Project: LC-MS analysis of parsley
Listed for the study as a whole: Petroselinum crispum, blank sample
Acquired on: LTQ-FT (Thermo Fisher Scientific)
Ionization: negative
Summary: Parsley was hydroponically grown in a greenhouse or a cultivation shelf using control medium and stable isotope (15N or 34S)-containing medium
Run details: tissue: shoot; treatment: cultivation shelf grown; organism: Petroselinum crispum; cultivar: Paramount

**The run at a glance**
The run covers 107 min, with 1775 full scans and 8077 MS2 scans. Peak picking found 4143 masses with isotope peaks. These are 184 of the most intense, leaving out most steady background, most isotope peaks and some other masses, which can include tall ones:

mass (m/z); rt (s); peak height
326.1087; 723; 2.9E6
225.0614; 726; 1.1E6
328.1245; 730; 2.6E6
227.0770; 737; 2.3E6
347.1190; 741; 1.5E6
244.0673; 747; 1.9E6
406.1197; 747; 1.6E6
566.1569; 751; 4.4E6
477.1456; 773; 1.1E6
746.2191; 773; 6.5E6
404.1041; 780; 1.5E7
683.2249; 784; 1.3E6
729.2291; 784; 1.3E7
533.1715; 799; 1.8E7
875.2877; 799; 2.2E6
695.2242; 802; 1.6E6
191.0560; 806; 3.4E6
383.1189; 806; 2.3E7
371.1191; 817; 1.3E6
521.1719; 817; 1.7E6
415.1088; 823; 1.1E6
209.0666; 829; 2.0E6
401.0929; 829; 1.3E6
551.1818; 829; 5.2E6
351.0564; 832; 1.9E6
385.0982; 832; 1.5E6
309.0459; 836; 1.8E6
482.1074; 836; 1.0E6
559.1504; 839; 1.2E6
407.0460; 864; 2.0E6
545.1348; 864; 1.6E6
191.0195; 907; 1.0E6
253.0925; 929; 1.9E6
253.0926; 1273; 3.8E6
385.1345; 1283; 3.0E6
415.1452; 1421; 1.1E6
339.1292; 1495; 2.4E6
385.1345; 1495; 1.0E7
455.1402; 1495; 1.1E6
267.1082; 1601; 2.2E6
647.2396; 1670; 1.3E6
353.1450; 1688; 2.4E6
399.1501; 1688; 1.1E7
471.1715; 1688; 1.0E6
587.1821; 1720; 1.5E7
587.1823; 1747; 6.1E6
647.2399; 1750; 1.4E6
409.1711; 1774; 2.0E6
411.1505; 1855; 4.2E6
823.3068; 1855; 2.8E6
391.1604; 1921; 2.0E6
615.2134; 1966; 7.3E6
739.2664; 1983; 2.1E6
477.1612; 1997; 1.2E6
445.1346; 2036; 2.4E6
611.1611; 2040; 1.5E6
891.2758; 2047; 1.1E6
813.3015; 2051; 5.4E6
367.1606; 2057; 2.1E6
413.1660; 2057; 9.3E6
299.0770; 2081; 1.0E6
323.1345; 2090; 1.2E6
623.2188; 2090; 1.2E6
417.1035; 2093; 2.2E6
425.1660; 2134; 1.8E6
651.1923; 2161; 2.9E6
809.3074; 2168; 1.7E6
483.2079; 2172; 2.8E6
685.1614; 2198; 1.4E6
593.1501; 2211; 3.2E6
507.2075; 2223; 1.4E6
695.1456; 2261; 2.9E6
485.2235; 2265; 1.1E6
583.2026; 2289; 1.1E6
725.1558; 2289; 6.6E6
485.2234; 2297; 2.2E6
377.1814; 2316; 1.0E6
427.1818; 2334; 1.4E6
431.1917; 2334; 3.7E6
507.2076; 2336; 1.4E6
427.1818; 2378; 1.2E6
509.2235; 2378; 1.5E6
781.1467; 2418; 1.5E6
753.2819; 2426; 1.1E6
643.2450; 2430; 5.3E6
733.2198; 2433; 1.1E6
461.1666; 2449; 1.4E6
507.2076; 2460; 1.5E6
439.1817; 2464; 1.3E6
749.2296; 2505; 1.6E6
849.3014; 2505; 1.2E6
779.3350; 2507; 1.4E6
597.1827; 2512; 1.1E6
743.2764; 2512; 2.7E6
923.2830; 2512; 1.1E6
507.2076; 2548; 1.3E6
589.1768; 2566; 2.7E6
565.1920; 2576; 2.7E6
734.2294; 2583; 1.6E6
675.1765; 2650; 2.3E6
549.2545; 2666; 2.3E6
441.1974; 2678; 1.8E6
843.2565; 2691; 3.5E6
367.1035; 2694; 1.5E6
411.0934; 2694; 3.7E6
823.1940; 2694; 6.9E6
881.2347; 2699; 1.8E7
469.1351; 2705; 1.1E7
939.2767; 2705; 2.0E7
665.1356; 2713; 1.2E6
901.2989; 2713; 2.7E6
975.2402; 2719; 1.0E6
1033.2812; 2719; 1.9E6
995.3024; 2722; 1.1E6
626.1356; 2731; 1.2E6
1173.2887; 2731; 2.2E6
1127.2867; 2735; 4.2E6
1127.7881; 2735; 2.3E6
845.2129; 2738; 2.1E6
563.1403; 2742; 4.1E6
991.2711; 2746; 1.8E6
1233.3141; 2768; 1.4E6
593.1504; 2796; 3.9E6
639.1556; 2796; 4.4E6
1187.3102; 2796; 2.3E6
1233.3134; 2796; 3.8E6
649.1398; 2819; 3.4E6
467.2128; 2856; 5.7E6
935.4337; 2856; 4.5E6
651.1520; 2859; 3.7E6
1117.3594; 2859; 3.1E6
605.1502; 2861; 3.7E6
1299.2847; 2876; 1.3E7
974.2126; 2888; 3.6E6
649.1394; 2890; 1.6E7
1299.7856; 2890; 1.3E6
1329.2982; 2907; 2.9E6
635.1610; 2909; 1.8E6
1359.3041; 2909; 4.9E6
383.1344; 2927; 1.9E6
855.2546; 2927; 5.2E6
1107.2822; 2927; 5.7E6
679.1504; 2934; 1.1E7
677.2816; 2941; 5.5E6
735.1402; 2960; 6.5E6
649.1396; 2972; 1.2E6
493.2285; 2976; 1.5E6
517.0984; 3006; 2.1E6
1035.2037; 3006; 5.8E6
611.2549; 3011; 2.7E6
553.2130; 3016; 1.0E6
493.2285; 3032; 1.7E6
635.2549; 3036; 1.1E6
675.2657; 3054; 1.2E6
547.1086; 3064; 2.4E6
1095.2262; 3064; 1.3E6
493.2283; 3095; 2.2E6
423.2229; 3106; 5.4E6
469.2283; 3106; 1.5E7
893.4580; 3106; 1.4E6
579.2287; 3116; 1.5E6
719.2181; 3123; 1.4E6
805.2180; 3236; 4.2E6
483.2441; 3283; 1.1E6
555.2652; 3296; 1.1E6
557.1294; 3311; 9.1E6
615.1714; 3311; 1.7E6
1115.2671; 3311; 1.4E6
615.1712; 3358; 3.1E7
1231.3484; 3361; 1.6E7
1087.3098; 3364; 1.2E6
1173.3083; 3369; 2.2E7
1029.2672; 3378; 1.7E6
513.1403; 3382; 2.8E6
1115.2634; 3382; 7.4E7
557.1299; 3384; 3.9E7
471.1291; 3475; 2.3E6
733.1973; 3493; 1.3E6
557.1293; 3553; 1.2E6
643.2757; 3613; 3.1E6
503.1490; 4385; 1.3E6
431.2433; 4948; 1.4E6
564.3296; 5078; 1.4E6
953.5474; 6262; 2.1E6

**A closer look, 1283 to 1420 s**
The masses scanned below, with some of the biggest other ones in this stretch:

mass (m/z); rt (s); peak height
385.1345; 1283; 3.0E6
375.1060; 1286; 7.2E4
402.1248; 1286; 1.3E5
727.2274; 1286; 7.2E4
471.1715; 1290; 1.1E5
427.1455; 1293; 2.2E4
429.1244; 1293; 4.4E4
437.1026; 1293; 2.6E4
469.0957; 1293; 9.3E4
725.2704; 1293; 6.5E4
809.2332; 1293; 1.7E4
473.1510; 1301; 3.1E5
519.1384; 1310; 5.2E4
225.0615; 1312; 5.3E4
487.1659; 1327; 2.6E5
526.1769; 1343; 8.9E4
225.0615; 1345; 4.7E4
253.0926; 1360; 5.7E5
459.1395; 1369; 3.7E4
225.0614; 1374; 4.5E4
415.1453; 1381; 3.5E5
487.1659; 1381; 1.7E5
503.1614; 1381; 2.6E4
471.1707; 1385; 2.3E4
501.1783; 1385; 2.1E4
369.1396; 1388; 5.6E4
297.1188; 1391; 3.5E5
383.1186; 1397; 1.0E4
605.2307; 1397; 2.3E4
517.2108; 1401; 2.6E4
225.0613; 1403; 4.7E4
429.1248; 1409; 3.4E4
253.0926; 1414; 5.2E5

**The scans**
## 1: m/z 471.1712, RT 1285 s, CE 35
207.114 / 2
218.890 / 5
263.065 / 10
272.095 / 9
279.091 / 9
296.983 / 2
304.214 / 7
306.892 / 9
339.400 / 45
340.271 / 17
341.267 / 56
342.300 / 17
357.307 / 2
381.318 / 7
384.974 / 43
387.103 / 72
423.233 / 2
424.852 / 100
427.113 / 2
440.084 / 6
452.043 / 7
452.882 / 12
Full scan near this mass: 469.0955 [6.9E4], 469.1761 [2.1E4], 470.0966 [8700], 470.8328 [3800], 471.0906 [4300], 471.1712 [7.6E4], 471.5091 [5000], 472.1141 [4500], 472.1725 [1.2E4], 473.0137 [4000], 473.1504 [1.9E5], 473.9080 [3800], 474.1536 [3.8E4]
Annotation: Ion formula probably C18H31O14-. A better scan would help confirm this. Much of the strong signal is not assigned to this ion.

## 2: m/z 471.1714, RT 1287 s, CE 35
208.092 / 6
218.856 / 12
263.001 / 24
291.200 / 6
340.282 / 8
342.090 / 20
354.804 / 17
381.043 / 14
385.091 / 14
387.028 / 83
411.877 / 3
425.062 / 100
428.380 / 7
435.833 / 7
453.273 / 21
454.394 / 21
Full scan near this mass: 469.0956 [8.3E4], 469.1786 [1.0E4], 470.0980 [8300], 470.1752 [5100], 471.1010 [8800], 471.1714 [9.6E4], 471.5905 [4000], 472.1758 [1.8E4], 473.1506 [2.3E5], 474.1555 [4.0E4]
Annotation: Ion formula probably C18H31O14-. A better scan would help confirm this. Much of the strong signal is not assigned to this ion.

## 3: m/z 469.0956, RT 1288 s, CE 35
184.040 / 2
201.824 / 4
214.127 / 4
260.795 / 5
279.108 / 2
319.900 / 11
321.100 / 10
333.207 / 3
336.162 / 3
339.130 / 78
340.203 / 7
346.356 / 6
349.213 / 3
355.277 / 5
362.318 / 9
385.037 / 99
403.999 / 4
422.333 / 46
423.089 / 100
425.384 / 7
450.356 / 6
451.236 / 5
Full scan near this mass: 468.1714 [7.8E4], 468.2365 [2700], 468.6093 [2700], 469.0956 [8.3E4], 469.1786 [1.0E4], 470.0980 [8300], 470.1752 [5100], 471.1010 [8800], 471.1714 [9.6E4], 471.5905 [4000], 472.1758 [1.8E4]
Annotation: Candidate ion formulas, none certain: C16H25N2O10S2-, score 0.50. Under C16H25N2O10S2-: fragment formulas: 423.089 C15H23N2O8S2-, 385.037 C11H17N2O9S2-, 339.130 C13H23O10-, 321.100 C13H21O7S-. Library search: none.

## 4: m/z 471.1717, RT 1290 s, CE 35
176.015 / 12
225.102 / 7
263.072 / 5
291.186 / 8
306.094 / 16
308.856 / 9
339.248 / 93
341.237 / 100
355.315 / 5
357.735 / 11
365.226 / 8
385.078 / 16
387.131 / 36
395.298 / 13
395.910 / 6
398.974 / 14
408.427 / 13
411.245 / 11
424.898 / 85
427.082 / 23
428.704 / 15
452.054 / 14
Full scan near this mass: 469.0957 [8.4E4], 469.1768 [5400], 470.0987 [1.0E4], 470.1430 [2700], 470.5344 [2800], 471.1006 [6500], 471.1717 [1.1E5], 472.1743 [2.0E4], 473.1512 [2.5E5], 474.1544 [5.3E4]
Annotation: Ion formula probably C18H31O14-. Much of the strong signal is not assigned to this ion.

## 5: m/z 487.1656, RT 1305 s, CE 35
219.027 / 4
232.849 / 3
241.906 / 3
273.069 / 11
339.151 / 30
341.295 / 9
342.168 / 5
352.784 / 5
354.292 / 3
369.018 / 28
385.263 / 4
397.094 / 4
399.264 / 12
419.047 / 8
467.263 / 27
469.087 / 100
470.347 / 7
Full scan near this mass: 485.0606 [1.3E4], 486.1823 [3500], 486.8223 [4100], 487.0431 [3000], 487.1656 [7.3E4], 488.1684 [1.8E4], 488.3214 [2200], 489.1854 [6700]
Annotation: Ion formula probably C18H31O15-. A better scan would help confirm this. Much of the strong signal is not assigned to this ion.

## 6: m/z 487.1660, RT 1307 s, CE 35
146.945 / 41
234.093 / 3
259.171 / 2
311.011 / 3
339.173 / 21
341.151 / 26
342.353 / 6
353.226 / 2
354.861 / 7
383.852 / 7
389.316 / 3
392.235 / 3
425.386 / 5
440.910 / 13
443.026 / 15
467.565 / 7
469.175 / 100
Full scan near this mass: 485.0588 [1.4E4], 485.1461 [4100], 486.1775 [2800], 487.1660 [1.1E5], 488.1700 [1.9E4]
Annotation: Ion formula probably C18H31O15-. A better scan would help confirm this. Much of the strong signal is not assigned to this ion.

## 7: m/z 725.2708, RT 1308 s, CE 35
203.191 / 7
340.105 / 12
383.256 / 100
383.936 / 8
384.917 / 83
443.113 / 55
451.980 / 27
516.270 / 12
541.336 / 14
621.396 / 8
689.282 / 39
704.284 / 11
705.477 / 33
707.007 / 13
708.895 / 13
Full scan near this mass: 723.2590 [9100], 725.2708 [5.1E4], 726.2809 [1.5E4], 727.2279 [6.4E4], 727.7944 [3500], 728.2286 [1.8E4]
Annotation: Candidate ion formulas, none certain: C25H50N4O16PS-, score 0.20. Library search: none.

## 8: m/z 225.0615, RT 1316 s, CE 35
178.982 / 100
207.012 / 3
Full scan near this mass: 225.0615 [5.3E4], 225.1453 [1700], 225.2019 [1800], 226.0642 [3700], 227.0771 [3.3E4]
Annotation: Ion formula probably C7H13O8-. Much of the strong signal is not assigned to this ion.

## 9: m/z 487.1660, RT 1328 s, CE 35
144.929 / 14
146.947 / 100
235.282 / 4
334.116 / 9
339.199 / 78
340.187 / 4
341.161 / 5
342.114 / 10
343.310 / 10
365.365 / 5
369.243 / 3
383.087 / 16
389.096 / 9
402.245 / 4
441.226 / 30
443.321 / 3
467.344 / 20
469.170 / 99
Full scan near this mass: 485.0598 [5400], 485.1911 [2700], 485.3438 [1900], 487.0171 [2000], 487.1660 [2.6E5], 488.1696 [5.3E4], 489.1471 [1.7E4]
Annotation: Ion formula probably C18H31O15-. A better scan would help confirm this. Much of the strong signal is not assigned to this ion.

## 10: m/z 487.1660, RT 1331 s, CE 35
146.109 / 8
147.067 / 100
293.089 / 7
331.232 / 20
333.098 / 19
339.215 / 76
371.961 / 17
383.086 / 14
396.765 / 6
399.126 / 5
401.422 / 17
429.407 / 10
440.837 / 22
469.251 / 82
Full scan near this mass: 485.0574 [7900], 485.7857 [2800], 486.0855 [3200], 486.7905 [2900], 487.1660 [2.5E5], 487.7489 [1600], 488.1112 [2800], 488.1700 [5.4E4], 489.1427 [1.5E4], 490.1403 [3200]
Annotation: Ion formula probably C18H31O15-. Much of the strong signal is not assigned to this ion.

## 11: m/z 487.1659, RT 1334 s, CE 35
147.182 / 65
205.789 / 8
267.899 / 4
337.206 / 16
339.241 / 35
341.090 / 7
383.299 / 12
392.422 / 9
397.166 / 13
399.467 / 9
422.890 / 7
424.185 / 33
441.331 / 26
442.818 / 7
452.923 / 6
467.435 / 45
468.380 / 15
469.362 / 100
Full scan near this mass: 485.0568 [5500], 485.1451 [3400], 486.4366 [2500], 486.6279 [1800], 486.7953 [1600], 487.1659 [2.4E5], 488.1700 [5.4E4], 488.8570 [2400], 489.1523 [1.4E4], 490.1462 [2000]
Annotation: Ion formula probably C18H31O15-. A better scan would help confirm this. Much of the strong signal is not assigned to this ion.

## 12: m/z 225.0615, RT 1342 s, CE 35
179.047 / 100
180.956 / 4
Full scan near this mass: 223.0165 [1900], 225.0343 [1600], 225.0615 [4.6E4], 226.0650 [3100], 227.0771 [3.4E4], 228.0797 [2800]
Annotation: Ion formula probably C7H13O8-. A better scan would help confirm this. Much of the strong signal is not assigned to this ion.

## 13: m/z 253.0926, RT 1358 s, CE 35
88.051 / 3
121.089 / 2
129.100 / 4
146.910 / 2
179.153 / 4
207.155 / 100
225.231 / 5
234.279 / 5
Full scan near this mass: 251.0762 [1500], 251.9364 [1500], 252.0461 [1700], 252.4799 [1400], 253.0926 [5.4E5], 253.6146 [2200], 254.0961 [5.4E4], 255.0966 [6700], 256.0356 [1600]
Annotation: Ion formula probably C9H17O8-. Much of the strong signal is not assigned to this ion.

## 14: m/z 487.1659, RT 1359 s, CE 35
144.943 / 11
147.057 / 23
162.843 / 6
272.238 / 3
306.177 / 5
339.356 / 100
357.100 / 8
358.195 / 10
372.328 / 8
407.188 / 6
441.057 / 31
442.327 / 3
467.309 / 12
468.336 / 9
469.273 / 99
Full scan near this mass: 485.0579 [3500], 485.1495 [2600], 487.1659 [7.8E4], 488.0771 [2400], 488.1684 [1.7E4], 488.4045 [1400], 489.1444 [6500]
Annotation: Ion formula probably C18H31O15-. A better scan would help confirm this. Much of the strong signal is not assigned to this ion.

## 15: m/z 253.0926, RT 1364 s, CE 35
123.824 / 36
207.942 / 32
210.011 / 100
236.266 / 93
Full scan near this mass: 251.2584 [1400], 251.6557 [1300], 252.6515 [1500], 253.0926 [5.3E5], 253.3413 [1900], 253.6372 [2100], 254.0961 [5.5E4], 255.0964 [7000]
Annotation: Ion formula probably C9H17O8-. A better scan would help confirm this. Much of the strong signal is not assigned to this ion.

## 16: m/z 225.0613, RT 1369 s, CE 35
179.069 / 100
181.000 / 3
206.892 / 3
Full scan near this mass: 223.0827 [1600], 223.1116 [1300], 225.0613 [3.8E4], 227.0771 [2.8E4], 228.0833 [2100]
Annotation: The ion is C7H13O8-. A better scan would help confirm this. Much of the strong signal is not assigned to this ion.

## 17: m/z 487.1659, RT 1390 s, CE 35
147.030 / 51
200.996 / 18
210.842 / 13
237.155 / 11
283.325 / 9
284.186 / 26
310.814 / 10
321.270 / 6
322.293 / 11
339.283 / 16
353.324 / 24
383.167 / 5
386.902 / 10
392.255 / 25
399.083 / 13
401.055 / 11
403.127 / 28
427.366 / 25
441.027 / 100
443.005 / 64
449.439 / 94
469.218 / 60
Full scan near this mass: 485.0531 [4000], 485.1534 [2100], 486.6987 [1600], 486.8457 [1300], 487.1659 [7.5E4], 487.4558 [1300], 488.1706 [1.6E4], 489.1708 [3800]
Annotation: Ion formula probably C18H31O15-. A better scan would help confirm this. Much of the strong signal is not assigned to this ion.

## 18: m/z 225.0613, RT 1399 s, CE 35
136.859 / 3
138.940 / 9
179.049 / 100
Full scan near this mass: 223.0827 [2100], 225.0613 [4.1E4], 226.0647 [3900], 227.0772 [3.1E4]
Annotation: The ion is C7H13O8-. A better scan would help confirm this. Much of the strong signal is not assigned to this ion.

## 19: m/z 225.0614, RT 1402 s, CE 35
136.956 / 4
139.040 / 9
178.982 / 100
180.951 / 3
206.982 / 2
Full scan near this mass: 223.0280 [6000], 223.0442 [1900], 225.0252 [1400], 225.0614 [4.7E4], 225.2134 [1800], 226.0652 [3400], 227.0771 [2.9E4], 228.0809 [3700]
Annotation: The ion is C7H13O8-. A better scan would help confirm this. Much of the strong signal is not assigned to this ion.

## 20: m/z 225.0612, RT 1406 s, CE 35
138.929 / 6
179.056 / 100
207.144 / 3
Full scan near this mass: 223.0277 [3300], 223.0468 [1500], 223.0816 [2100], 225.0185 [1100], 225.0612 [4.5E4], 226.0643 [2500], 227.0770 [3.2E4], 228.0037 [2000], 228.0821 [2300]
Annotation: The ion is C7H13O8-. Confidence 1.00.
Fragment ions:
179.056: C6H11O6- (CH2O2 lost)

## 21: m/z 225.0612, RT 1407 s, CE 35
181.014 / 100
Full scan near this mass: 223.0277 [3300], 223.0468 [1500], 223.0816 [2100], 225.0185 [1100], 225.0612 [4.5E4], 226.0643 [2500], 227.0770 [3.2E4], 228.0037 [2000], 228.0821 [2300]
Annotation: The ion is C7H13O8-. A better scan would help confirm this. Much of the strong signal is not assigned to this ion.

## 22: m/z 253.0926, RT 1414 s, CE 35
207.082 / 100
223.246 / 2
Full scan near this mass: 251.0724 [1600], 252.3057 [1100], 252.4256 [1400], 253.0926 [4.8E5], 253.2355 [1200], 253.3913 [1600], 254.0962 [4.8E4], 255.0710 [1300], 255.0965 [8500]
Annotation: Ion formula probably C9H17O8-. Much of the strong signal is not assigned to this ion.

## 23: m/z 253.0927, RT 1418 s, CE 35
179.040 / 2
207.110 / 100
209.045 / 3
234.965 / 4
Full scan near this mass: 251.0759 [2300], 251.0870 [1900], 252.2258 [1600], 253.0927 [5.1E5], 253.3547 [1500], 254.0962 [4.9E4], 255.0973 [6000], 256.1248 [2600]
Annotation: Ion formula probably C9H17O8-. Much of the strong signal is not assigned to this ion.

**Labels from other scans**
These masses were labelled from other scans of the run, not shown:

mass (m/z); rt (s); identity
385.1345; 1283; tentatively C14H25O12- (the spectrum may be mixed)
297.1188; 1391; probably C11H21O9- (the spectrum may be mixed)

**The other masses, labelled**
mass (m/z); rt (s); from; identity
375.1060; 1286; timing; probably [M+Cl]- of the molecule that gives 385.1345 (tentatively C13H24O10)
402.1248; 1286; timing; probably [M+NO3]- of the molecule that gives 385.1345 (tentatively C13H24O10)
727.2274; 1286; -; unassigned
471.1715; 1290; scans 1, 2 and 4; tentatively C18H31O14- (the spectrum may be mixed)
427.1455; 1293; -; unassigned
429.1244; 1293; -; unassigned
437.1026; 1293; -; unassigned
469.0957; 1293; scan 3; unassigned
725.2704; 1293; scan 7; unassigned
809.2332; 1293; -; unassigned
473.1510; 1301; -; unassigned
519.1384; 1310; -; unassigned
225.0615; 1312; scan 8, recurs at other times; tentatively C7H13O8- (the spectrum may be mixed) (perhaps background, or a peak's tail)
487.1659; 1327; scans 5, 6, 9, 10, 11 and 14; tentatively C18H31O15- (the spectrum may be mixed)
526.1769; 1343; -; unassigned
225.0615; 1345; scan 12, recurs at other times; tentatively C7H13O8- (the spectrum may be mixed) (perhaps background, or a peak's tail)
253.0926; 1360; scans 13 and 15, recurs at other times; tentatively C9H17O8- (the spectrum may be mixed) (perhaps background, or a peak's tail)
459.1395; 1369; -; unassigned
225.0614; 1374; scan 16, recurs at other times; probably C7H13O8- (the spectrum may be mixed) (perhaps background, or a peak's tail)
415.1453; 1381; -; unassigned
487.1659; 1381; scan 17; tentatively C18H31O15- (the spectrum may be mixed)
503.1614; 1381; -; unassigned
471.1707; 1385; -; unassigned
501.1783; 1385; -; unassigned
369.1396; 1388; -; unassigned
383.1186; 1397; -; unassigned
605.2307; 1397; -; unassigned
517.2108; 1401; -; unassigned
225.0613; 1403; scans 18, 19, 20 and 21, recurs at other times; probably C7H13O8- (the spectrum may be mixed) (perhaps background, or a peak's tail)
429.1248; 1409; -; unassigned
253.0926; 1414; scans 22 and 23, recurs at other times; tentatively C9H17O8- (the spectrum may be mixed) (perhaps background, or a peak's tail)

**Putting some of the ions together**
- At 1283 s, 3 masses probably come from one molecule, C13H24O10: 385.1345 [M+HCOO]-, 375.1060 [M+Cl]- and 402.1248 [M+NO3]-.